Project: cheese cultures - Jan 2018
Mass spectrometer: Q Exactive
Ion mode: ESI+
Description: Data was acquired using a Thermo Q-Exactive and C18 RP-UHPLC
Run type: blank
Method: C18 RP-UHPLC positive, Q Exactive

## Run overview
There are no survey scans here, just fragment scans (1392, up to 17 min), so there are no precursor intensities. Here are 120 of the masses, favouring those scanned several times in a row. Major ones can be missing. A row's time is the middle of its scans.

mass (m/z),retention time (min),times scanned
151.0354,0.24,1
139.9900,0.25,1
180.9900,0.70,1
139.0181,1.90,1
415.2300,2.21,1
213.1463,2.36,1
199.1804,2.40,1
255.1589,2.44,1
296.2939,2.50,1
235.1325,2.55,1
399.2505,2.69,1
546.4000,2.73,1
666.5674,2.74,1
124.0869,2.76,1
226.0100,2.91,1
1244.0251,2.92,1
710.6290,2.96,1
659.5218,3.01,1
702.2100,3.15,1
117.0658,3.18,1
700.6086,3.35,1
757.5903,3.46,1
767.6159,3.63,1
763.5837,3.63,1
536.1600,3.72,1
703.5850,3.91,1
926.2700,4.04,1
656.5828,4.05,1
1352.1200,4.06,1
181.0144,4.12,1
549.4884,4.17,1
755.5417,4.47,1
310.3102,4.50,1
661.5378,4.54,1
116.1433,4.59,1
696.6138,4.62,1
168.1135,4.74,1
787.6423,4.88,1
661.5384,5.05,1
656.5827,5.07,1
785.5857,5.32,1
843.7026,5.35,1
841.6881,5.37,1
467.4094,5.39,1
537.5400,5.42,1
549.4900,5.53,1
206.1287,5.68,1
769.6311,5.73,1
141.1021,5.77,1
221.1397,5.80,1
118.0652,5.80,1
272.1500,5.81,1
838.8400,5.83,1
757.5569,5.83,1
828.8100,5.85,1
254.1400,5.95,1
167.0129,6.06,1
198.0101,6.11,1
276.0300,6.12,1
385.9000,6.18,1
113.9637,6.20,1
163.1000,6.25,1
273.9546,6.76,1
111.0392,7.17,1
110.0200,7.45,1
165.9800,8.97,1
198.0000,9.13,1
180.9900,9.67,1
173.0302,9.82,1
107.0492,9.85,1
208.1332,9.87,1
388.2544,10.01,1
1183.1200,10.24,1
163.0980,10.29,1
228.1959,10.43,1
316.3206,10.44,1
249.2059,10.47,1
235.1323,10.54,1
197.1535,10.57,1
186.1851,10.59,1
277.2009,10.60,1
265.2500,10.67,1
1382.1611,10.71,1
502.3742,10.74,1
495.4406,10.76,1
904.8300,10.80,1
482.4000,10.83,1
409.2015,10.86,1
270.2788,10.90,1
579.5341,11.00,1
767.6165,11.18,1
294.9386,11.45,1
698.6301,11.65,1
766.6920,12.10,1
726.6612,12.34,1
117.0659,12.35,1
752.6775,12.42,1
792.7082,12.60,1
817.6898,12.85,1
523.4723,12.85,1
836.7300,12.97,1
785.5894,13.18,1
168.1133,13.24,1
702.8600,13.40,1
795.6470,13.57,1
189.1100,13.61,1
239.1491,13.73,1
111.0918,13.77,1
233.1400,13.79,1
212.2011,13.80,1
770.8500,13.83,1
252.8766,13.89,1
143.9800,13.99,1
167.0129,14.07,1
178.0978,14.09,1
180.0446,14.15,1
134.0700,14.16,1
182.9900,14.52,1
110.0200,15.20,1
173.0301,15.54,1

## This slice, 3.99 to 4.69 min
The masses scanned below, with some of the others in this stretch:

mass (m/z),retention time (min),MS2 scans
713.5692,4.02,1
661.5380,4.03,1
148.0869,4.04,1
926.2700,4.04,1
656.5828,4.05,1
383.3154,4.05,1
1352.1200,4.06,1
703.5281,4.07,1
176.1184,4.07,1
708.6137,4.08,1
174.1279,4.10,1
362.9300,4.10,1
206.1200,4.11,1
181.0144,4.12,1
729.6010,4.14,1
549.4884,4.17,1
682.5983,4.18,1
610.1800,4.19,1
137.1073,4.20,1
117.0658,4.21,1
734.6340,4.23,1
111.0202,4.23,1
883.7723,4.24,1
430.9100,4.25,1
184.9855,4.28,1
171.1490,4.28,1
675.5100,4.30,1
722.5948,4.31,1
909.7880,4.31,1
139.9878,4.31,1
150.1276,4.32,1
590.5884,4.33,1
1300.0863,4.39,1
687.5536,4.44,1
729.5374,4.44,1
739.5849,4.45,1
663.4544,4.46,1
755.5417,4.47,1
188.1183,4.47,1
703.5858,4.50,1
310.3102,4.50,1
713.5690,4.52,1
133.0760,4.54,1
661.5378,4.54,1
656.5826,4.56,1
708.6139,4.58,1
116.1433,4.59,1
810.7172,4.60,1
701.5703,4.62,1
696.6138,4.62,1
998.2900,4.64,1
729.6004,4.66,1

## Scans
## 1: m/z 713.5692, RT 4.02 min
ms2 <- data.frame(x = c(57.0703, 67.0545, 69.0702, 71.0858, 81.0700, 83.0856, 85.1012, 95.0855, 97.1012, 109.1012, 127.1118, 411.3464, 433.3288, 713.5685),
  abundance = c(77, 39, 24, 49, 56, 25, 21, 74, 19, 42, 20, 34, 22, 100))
C43H78NaO6+; most likely C43H78O6 as [M+Na]+. No structure assigned. Likely class: Glycerolipids.
Peak formulas, by exact mass: m/z 57.0703 C4H9+ | m/z 67.0545 C5H7+ | m/z 69.0702 C5H9+ | m/z 71.0858 C5H11+ | m/z 81.0700 C6H9+ | m/z 83.0856 C6H11+ | m/z 85.1012 C6H13+ | m/z 95.0855 C7H11+ | m/z 97.1012 C7H13+ | m/z 109.1012 C8H13+ | m/z 127.1118 C8H15O+ | m/z 433.3288 C25H46NaO4+ | m/z 713.5685 precursor

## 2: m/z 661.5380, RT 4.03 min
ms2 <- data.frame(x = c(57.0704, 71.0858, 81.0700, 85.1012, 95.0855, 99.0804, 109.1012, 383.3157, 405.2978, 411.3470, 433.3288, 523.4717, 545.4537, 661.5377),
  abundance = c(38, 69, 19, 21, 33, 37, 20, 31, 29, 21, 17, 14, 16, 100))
C39H74NaO6+; most likely C39H74O6 as [M+Na]+. No structure assigned. Likely class: Glycerolipids.
Peak formulas, by exact mass: m/z 57.0704 C4H9+ | m/z 71.0858 C5H11+ | m/z 81.0700 C6H9+ | m/z 85.1012 C6H13+ | m/z 95.0855 C7H11+ | m/z 99.0804 C6H11O+ | m/z 109.1012 C8H13+ | m/z 383.3157 C23H43O4+ | m/z 405.2978 C23H42NaO4+ | m/z 411.3470 C25H47O4+ | m/z 433.3288 C25H46NaO4+ | m/z 545.4537 C33H62NaO4+ | m/z 661.5377 precursor

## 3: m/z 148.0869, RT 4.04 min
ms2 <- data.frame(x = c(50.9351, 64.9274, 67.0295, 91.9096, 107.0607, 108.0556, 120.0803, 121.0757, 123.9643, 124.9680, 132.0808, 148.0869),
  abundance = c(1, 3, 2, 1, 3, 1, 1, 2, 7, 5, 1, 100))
Ion formula probably C8H10N3+.

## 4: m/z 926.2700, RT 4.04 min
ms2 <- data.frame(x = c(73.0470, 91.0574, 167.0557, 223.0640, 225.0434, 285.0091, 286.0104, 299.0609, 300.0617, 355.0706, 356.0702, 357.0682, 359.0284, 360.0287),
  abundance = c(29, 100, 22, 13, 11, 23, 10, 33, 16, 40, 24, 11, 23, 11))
Reads as siloxane background ion.

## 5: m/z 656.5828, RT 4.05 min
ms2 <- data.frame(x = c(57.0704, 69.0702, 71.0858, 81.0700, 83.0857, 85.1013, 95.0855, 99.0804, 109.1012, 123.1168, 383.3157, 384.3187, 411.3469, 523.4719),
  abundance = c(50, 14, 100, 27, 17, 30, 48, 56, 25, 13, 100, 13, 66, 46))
Comes out with scan 2, and together they fit one molecule, C39H74O6, as [M+Na]+ there and [M+NH4]+ here. Level 3: TG 36:0 | C39H74O6 | [M+NH4]+. Only the total of carbons and double bonds is known.
Peak formulas, by exact mass: m/z 57.0704 C4H9+ | m/z 69.0702 C5H9+ | m/z 71.0858 C5H11+ | m/z 81.0700 C6H9+ | m/z 83.0857 C6H11+ | m/z 85.1013 C6H13+ | m/z 95.0855 C7H11+ | m/z 99.0804 C6H11O+ | m/z 109.1012 C8H13+ | m/z 123.1168 C9H15+ | m/z 383.3157 C23H43O4+ | m/z 411.3469 C25H47O4+ | m/z 523.4719 C33H63O4+

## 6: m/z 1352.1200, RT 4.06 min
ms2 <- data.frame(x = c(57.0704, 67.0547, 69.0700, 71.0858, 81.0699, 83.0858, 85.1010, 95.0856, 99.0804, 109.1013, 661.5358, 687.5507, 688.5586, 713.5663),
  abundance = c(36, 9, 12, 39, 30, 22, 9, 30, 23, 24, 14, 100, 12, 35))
Composition C82H152NaO12+; not identified further. Likely class: Glycerolipids. This ion alone may not settle the call.
Peak formulas, by exact mass: m/z 57.0704 C4H9+ | m/z 67.0547 C5H7+ | m/z 69.0700 C5H9+ | m/z 71.0858 C5H11+ | m/z 81.0699 C6H9+ | m/z 83.0858 C6H11+ | m/z 85.1010 C6H13+ | m/z 95.0856 C7H11+ | m/z 99.0804 C6H11O+ | m/z 109.1013 C8H13+

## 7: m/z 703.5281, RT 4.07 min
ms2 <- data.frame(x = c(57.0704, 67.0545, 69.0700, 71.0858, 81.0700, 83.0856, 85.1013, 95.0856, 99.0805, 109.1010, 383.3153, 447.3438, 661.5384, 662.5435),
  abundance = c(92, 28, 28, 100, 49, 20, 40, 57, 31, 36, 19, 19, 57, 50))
Ion formula probably C41H76KO6+.
Peak formulas, by exact mass: m/z 57.0704 C4H9+ | m/z 67.0545 C5H7+ | m/z 69.0700 C5H9+ | m/z 71.0858 C5H11+ | m/z 81.0700 C6H9+ | m/z 83.0856 C6H11+ | m/z 85.1013 C6H13+ | m/z 95.0856 C7H11+ | m/z 99.0805 C6H11O+ | m/z 109.1010 C8H13+ | m/z 383.3153 C23H43O4+

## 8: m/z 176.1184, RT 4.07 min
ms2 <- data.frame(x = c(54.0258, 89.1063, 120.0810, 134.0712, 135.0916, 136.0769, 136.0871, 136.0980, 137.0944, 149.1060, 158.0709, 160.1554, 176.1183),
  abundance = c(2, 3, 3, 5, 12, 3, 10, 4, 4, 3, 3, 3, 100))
Ion formula probably C10H14N3+.
Peak formulas, by exact mass: m/z 120.0810 C8H10N+ (C2H4N2 lost) | m/z 134.0712 C7H8N3+ (C3H6 lost) | m/z 135.0916 C8H11N2+ (C2H3N lost) | m/z 136.0871 C7H10N3+ (C3H4 lost) | m/z 137.0944 C7H11N3+• | m/z 176.1183 precursor

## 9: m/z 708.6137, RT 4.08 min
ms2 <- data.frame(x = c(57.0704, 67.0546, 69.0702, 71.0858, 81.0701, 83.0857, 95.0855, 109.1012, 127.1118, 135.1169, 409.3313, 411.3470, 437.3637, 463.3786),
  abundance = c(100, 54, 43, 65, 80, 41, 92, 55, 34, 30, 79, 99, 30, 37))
Comes out with scan 1, and the two masses fit one molecule, C43H78O6, as [M+Na]+ there and [M+NH4]+ here. [M+NH4]+ of TG 40:2, C43H78O6 (rule-based lipid annotation). Sum composition; the individual chains are not resolved.
Peak formulas, by exact mass: m/z 57.0704 C4H9+ | m/z 67.0546 C5H7+ | m/z 69.0702 C5H9+ | m/z 71.0858 C5H11+ | m/z 81.0701 C6H9+ | m/z 83.0857 C6H11+ | m/z 95.0855 C7H11+ | m/z 109.1012 C8H13+ | m/z 127.1118 C8H15O+ | m/z 135.1169 C10H15+ | m/z 409.3313 C25H45O4+ | m/z 411.3470 C25H47O4+ | m/z 437.3637 C27H49O4+ | m/z 463.3786 C29H51O4+

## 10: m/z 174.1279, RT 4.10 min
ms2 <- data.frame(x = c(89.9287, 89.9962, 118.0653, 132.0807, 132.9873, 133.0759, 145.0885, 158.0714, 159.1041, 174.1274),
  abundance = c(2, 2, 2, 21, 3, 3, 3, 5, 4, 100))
C12H16N+; most likely C12H15N as [M+H]+. No structure assigned.
Peak formulas, by exact mass: m/z 118.0653 C8H8N+ (C4H8 lost) | m/z 132.0807 C9H10N+ (C3H6 lost) | m/z 145.0885 C10H11N+• | m/z 159.1041 C11H13N+• | m/z 174.1274 precursor
Ranked candidates for C12H15N [M+H]+: 2,2,4-Trimethyl-1,2-dihydroquinoline, CC1=CC(C)(C)Nc2ccccc21: 30% | other: 70%

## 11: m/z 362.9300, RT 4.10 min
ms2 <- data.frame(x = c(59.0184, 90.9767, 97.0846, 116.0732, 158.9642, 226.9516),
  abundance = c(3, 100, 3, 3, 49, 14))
Reads as salt cluster ion.

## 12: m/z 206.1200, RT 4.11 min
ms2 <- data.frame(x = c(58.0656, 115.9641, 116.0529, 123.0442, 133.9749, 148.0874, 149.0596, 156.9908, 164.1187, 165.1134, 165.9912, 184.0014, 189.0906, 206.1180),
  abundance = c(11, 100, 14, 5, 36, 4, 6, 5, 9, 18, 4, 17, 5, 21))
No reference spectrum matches. No formula scored well. Fragments with one fitting formula: 58.0656 C3H8N+.

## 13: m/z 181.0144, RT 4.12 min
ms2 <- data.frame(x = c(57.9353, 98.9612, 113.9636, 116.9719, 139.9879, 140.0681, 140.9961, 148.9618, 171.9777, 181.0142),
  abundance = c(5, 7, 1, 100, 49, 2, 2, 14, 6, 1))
Reads as inorganic or metal-containing ion.

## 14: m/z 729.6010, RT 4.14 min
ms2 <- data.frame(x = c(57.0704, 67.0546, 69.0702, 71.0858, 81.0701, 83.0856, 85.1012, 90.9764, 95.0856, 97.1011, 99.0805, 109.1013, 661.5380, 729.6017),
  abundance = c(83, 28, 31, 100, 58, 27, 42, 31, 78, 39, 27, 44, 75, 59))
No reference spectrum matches. Formula candidates: C46H81O6+, score 0.50; C41H81N2O8+, score 0.16. If right, neutral C46H80O6, [M+H]+. Assuming C46H81O6+: assigned ions: 661.5380 C41H73O6+, 109.1013 C8H13+, 99.0805 C6H11O+, 97.1011 C7H13+, 95.0856 C7H11+, 85.1012 C6H13+, 83.0856 C6H11+, 81.0701 C6H9+, 71.0858 C5H11+, 69.0702 C5H9+, 67.0546 C5H7+, 57.0704 C4H9+. Neutral losses: C5H8 to 661.5380.

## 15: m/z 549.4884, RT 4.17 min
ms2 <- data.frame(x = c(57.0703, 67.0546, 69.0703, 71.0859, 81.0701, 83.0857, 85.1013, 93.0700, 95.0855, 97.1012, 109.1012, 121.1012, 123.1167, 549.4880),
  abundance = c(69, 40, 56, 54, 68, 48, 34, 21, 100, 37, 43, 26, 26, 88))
Composition C35H65O4+; not identified further. Likely class: Glycerolipids.
Peak formulas, by exact mass: m/z 57.0703 C4H9+ | m/z 67.0546 C5H7+ | m/z 69.0703 C5H9+ | m/z 71.0859 C5H11+ | m/z 81.0701 C6H9+ | m/z 83.0857 C6H11+ | m/z 85.1013 C6H13+ | m/z 93.0700 C7H9+ | m/z 95.0855 C7H11+ | m/z 97.1012 C7H13+ | m/z 109.1012 C8H13+ | m/z 121.1012 C9H13+ | m/z 123.1167 C9H15+ | m/z 549.4880 precursor

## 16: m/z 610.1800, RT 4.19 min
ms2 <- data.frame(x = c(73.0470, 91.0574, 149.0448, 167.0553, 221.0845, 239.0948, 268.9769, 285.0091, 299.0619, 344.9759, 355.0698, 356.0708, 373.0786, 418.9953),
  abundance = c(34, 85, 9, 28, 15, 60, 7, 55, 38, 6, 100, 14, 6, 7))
Reads as siloxane background ion.

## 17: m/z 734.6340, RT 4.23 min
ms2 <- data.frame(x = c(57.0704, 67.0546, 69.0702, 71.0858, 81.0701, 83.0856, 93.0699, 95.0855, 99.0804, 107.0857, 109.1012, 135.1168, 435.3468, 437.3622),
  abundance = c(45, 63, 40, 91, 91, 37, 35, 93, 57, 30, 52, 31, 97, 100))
C45H84NO6+; most likely C45H80O6 as [M+NH4]+. No structure assigned. Likely class: Glycerolipids.
Peak formulas, by exact mass: m/z 57.0704 C4H9+ | m/z 67.0546 C5H7+ | m/z 69.0702 C5H9+ | m/z 71.0858 C5H11+ | m/z 81.0701 C6H9+ | m/z 83.0856 C6H11+ | m/z 93.0699 C7H9+ | m/z 95.0855 C7H11+ | m/z 99.0804 C6H11O+ | m/z 107.0857 C8H11+ | m/z 109.1012 C8H13+ | m/z 135.1168 C10H15+ | m/z 435.3468 C27H47O4+ | m/z 437.3622 C27H49O4+

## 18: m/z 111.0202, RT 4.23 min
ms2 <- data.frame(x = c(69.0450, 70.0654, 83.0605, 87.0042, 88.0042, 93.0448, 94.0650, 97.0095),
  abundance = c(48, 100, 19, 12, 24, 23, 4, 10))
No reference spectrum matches. No formula scored well.

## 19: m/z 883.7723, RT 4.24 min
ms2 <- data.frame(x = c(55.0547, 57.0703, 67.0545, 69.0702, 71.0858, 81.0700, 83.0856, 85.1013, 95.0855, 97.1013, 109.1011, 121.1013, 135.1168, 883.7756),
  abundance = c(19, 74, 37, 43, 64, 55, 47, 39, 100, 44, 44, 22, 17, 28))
C55H104NaO6+; most likely C55H104O6 as [M+Na]+. No structure assigned. Likely class: Glycerolipids.
Peak formulas, by exact mass: m/z 55.0547 C4H7+ | m/z 57.0703 C4H9+ | m/z 67.0545 C5H7+ | m/z 69.0702 C5H9+ | m/z 71.0858 C5H11+ | m/z 81.0700 C6H9+ | m/z 83.0856 C6H11+ | m/z 85.1013 C6H13+ | m/z 95.0855 C7H11+ | m/z 97.1013 C7H13+ | m/z 109.1011 C8H13+ | m/z 121.1013 C9H13+ | m/z 135.1168 C10H15+ | m/z 883.7756 precursor

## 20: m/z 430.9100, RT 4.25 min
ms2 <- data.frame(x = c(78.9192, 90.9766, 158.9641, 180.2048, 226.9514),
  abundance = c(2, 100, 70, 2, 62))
Reads as salt cluster ion.

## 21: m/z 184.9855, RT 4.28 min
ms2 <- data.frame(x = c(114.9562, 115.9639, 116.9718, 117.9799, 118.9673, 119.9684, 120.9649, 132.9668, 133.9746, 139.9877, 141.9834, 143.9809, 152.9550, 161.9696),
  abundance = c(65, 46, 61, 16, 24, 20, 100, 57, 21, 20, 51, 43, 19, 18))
Reads as inorganic or metal-containing ion.

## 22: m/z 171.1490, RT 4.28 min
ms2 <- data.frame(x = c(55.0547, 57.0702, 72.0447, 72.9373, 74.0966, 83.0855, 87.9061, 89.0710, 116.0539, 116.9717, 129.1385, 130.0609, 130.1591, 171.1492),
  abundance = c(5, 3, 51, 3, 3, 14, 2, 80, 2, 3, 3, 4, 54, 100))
Tentatively 3-Cyclohexyl-1,1-dimethylurea, CN(C)C(=O)NC1CCCCC1 or a related isomer (C9H18N2O, [M+H]+).
Peak formulas, by exact mass: m/z 55.0547 C4H7+ | m/z 57.0702 C4H9+ | m/z 72.0447 C3H6NO+ (C6H13N lost) | m/z 83.0855 C6H11+ (C3H8N2O lost) | m/z 89.0710 C3H9N2O+ (C6H10 lost) | m/z 171.1492 precursor
Ranked candidates for C9H18N2O [M+H]+: 3-Cyclohexyl-1,1-dimethylurea, CN(C)C(=O)NC1CCCCC1: 27% | other: 73%

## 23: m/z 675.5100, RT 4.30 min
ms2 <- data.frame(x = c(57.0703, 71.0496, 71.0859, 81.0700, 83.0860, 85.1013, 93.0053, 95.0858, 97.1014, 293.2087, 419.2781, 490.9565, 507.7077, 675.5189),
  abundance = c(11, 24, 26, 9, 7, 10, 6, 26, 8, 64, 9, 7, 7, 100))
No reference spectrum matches. No formula scored well. Fragments with one fitting formula: 97.1014 C7H13+, 95.0858 C7H11+, 85.1013 C6H13+, 83.0860 C6H11+, 81.0700 C6H9+, 71.0859 C5H11+, 71.0496 C4H7O+, 57.0703 C4H9+.

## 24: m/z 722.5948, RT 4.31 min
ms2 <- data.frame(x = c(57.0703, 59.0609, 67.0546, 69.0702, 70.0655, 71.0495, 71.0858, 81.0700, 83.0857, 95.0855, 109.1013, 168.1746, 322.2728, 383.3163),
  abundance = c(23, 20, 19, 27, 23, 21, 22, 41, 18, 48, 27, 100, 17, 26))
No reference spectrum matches. Formula candidates: C43H80NO7+, score 0.57. If right, neutral C43H79NO7, [M+H]+. Assuming C43H80NO7+: peaks explained: 383.3163 C23H43O4+, 322.2728 C20H36NO2+, 168.1746 C11H22N+, 109.1013 C8H13+, 95.0855 C7H11+, 83.0857 C6H11+, 81.0700 C6H9+, 71.0858 C5H11+, 71.0495 C4H7O+, 70.0655 C4H8N+, 69.0702 C5H9+, 67.0546 C5H7+, 57.0703 C4H9+.

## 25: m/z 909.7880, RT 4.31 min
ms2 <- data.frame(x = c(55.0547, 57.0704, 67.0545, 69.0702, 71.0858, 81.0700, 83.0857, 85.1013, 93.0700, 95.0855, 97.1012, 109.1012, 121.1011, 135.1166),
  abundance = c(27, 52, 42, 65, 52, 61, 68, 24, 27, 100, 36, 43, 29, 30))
C57H106NaO6+; most likely C57H106O6 as [M+Na]+. No structure assigned. Likely class: Glycerolipids.
Peak formulas, by exact mass: m/z 55.0547 C4H7+ | m/z 57.0704 C4H9+ | m/z 67.0545 C5H7+ | m/z 69.0702 C5H9+ | m/z 71.0858 C5H11+ | m/z 81.0700 C6H9+ | m/z 83.0857 C6H11+ | m/z 85.1013 C6H13+ | m/z 93.0700 C7H9+ | m/z 95.0855 C7H11+ | m/z 97.1012 C7H13+ | m/z 109.1012 C8H13+ | m/z 121.1011 C9H13+ | m/z 135.1166 C10H15+

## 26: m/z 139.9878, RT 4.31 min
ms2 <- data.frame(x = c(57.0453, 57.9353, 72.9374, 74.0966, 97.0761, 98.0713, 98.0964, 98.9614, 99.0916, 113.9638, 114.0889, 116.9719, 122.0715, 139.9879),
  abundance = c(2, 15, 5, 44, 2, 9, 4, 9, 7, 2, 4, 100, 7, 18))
Reads as nickel adduct ion (NiC4H6N2+).

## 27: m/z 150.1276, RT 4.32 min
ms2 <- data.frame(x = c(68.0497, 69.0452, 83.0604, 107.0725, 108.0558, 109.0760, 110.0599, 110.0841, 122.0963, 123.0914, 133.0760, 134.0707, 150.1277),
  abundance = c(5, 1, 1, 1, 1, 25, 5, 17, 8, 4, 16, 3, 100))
Composition C10H16N+; not identified further.

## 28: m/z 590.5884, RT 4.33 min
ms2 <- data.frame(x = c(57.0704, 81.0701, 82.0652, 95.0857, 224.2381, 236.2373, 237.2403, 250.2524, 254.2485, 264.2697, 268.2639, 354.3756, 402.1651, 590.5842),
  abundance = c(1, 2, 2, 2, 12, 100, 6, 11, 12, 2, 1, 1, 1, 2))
A weak lead: Cer 39:1;O2, C39H77NO3, [M+H-H2O]+.
Peak formulas, by exact mass: m/z 224.2381 C15H30N+ | m/z 236.2373 C16H30N+ | m/z 250.2524 C17H32N+ | m/z 254.2485 C16H32NO+ | m/z 590.5842 precursor

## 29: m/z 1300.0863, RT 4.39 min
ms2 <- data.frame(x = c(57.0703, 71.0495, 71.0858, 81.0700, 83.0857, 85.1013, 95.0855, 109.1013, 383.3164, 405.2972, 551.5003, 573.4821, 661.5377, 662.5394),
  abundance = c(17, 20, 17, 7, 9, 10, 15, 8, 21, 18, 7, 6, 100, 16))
Ion formula probably C78H148NaO12+. Some main peaks are unassigned, so the spectrum may be mixed.

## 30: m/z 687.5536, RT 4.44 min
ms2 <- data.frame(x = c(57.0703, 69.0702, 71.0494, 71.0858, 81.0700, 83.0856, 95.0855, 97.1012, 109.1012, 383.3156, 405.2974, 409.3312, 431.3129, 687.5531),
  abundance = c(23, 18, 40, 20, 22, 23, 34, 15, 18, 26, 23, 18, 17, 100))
Composition C41H76NaO6+; not identified further. Likely class: Glycerolipids.
Peak formulas, by exact mass: m/z 57.0703 C4H9+ | m/z 69.0702 C5H9+ | m/z 71.0494 C4H7O+ | m/z 71.0858 C5H11+ | m/z 81.0700 C6H9+ | m/z 83.0856 C6H11+ | m/z 95.0855 C7H11+ | m/z 97.1012 C7H13+ | m/z 109.1012 C8H13+ | m/z 383.3156 C23H43O4+ | m/z 405.2974 C23H42NaO4+ | m/z 409.3312 C25H45O4+ | m/z 431.3129 C25H44NaO4+ | m/z 687.5531 precursor

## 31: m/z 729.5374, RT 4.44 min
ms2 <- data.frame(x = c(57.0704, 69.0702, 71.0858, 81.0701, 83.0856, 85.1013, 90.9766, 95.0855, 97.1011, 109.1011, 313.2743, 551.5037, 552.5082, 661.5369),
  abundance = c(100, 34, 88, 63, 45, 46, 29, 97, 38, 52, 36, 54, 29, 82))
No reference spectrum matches. No formula scored well. Fragments with one fitting formula: 109.1011 C8H13+, 97.1011 C7H13+, 95.0855 C7H11+, 85.1013 C6H13+, 83.0856 C6H11+, 81.0701 C6H9+, 71.0858 C5H11+, 69.0702 C5H9+, 57.0704 C4H9+.

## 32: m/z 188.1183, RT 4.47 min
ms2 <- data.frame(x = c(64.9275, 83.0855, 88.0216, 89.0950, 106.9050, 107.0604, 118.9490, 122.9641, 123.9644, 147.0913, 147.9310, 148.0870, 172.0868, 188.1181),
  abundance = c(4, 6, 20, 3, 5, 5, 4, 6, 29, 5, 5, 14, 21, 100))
Ion formula probably C11H14N3+. This spectrum alone may not be enough to confirm it.

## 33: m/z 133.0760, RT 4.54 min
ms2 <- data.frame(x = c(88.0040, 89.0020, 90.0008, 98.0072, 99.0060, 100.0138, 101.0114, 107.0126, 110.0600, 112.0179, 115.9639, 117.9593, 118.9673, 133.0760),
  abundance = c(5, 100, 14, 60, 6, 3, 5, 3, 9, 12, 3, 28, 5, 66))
Ion formula probably C8H9N2+. May be an in-source fragment. Some main peaks are unassigned, so the spectrum may be mixed.

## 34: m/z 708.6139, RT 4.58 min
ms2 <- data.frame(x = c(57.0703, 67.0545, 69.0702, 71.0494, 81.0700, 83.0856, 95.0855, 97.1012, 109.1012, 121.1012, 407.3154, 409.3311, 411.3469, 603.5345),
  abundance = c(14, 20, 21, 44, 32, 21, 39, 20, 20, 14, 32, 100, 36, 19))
C43H82NO6+; most likely C43H78O6 as [M+NH4]+. No structure assigned. Likely class: Glycerolipids.
Peak formulas, by exact mass: m/z 57.0703 C4H9+ | m/z 67.0545 C5H7+ | m/z 69.0702 C5H9+ | m/z 71.0494 C4H7O+ | m/z 81.0700 C6H9+ | m/z 83.0856 C6H11+ | m/z 95.0855 C7H11+ | m/z 97.1012 C7H13+ | m/z 109.1012 C8H13+ | m/z 121.1012 C9H13+ | m/z 407.3154 C25H43O4+ | m/z 409.3311 C25H45O4+ | m/z 411.3469 C25H47O4+ | m/z 603.5345 C39H71O4+

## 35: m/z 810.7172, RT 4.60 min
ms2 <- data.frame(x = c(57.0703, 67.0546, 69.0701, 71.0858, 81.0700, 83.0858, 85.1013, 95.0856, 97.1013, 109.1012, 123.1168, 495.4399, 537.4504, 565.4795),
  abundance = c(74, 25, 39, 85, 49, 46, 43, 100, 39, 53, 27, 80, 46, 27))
Ion formula probably C49H96NO7+.
Peak formulas, by exact mass: m/z 57.0703 C4H9+ | m/z 67.0546 C5H7+ | m/z 69.0701 C5H9+ | m/z 71.0858 C5H11+ | m/z 81.0700 C6H9+ | m/z 83.0858 C6H11+ | m/z 85.1013 C6H13+ | m/z 95.0856 C7H11+ | m/z 97.1013 C7H13+ | m/z 109.1012 C8H13+ | m/z 123.1168 C9H15+ | m/z 495.4399 C31H59O4+ | m/z 537.4504 C33H61O5+

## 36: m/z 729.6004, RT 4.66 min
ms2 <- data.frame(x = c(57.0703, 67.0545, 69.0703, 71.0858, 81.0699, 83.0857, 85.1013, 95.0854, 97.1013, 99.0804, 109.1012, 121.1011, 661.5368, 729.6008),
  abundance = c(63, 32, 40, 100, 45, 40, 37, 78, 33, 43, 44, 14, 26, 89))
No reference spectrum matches. Formula candidates: C46H81O6+, score 0.31; C41H81N2O8+, score 0.28. Neutral losses: C5H8 to 661.5368. Fragments with one fitting formula: 121.1011 C9H13+, 109.1012 C8H13+, 99.0804 C6H11O+, 97.1013 C7H13+, 95.0854 C7H11+, 85.1013 C6H13+, 83.0857 C6H11+, 81.0699 C6H9+, 71.0858 C5H11+, 69.0703 C5H9+, 67.0545 C5H7+, 57.0703 C4H9+.

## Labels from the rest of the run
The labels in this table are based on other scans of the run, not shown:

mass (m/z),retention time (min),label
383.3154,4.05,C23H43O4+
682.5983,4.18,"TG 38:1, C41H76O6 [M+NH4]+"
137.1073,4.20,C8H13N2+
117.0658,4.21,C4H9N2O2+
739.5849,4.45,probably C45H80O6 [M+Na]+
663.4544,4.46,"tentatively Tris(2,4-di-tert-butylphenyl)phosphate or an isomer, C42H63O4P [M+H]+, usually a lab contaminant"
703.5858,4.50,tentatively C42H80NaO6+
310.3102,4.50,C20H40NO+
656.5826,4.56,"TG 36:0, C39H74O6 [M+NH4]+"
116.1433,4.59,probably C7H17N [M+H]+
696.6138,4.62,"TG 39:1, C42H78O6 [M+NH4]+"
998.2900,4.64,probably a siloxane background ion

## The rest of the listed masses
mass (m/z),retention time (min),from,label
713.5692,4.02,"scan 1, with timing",probably [M+Na]+ of the molecule that gives 708.6137 (TG 40:2)
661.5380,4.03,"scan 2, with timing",probably [M+Na]+ of the molecule that gives 656.5828 (TG 36:0)
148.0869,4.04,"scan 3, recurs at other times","tentatively C8H10N3+ (perhaps background, or a peak's tail)"
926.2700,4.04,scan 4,probably a siloxane background ion
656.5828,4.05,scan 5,"TG 36:0, C39H74O6 [M+NH4]+"
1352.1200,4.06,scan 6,probably C82H152NaO12+
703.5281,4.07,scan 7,tentatively C41H76KO6+
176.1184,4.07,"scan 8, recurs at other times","tentatively C10H14N3+ (perhaps background, or a peak's tail)"
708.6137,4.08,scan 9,"TG 40:2, C43H78O6 [M+NH4]+"
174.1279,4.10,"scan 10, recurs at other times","probably C12H15N [M+H]+ (perhaps background, or a peak's tail)"
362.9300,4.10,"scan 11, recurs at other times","probably a salt cluster ion (perhaps background, or a peak's tail)"
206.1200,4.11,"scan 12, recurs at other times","not assigned (perhaps background, or a peak's tail)"
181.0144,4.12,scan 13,probably an inorganic or metal-containing ion
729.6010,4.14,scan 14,not assigned
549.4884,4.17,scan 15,C35H65O4+
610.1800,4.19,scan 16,probably a siloxane background ion
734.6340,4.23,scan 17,probably C45H80O6 [M+NH4]+
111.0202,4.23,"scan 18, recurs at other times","not assigned (perhaps background, or a peak's tail)"
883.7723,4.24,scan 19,probably C55H104O6 [M+Na]+
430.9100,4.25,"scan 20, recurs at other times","probably a salt cluster ion (perhaps background, or a peak's tail)"
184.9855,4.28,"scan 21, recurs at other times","probably an inorganic or metal-containing ion (perhaps background, or a peak's tail)"
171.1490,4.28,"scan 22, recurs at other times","tentatively 3-Cyclohexyl-1,1-dimethylurea or an isomer, C9H18N2O [M+H]+ (perhaps background, or a peak's tail)"
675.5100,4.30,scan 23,not assigned
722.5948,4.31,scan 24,not assigned
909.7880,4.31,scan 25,probably C57H106O6 [M+Na]+
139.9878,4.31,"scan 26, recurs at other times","probably a nickel adduct ion (perhaps background, or a peak's tail)"
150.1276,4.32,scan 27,probably C10H16N+
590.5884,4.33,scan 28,"tentatively Cer 39:1;O2, C39H77NO3 [M+H-H2O]+"
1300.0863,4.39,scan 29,tentatively C78H148NaO12+ (the spectrum may be mixed)
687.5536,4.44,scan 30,C41H76NaO6+
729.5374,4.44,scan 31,not assigned
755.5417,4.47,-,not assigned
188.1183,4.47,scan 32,tentatively C11H14N3+
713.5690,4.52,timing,probably [M+Na]+ of the molecule that gives 708.6139 (C43H78O6)
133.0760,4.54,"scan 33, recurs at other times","tentatively C8H9N2+ (the spectrum may be mixed) (perhaps background, or a peak's tail)"
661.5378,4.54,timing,probably [M+Na]+ of the molecule that gives 656.5826 (TG 36:0)
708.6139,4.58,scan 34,probably C43H78O6 [M+NH4]+
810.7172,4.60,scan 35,tentatively C49H96NO7+
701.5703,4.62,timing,probably [M+Na]+ of the molecule that gives 696.6138 (TG 39:1)
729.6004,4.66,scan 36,not assigned

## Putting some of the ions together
- At 4.05 min, 2 masses probably come from one molecule, TG 36:0 (C39H74O6): 656.5828 [M+NH4]+ and 661.5380 [M+Na]+.
- At 4.08 min, 2 masses probably come from one molecule, TG 40:2 (C43H78O6): 708.6137 [M+NH4]+ and 713.5692 [M+Na]+.
- At 4.56 min, 2 masses probably come from one molecule, TG 36:0 (C39H74O6): 656.5826 [M+NH4]+ and 661.5378 [M+Na]+.
- At 4.58 min, 2 masses probably come from one molecule, C43H78O6: 708.6139 [M+NH4]+ and 713.5690 [M+Na]+.
- At 4.62 min, 2 masses probably come from one molecule, TG 39:1 (C42H78O6): 696.6138 [M+NH4]+ and 701.5703 [M+Na]+.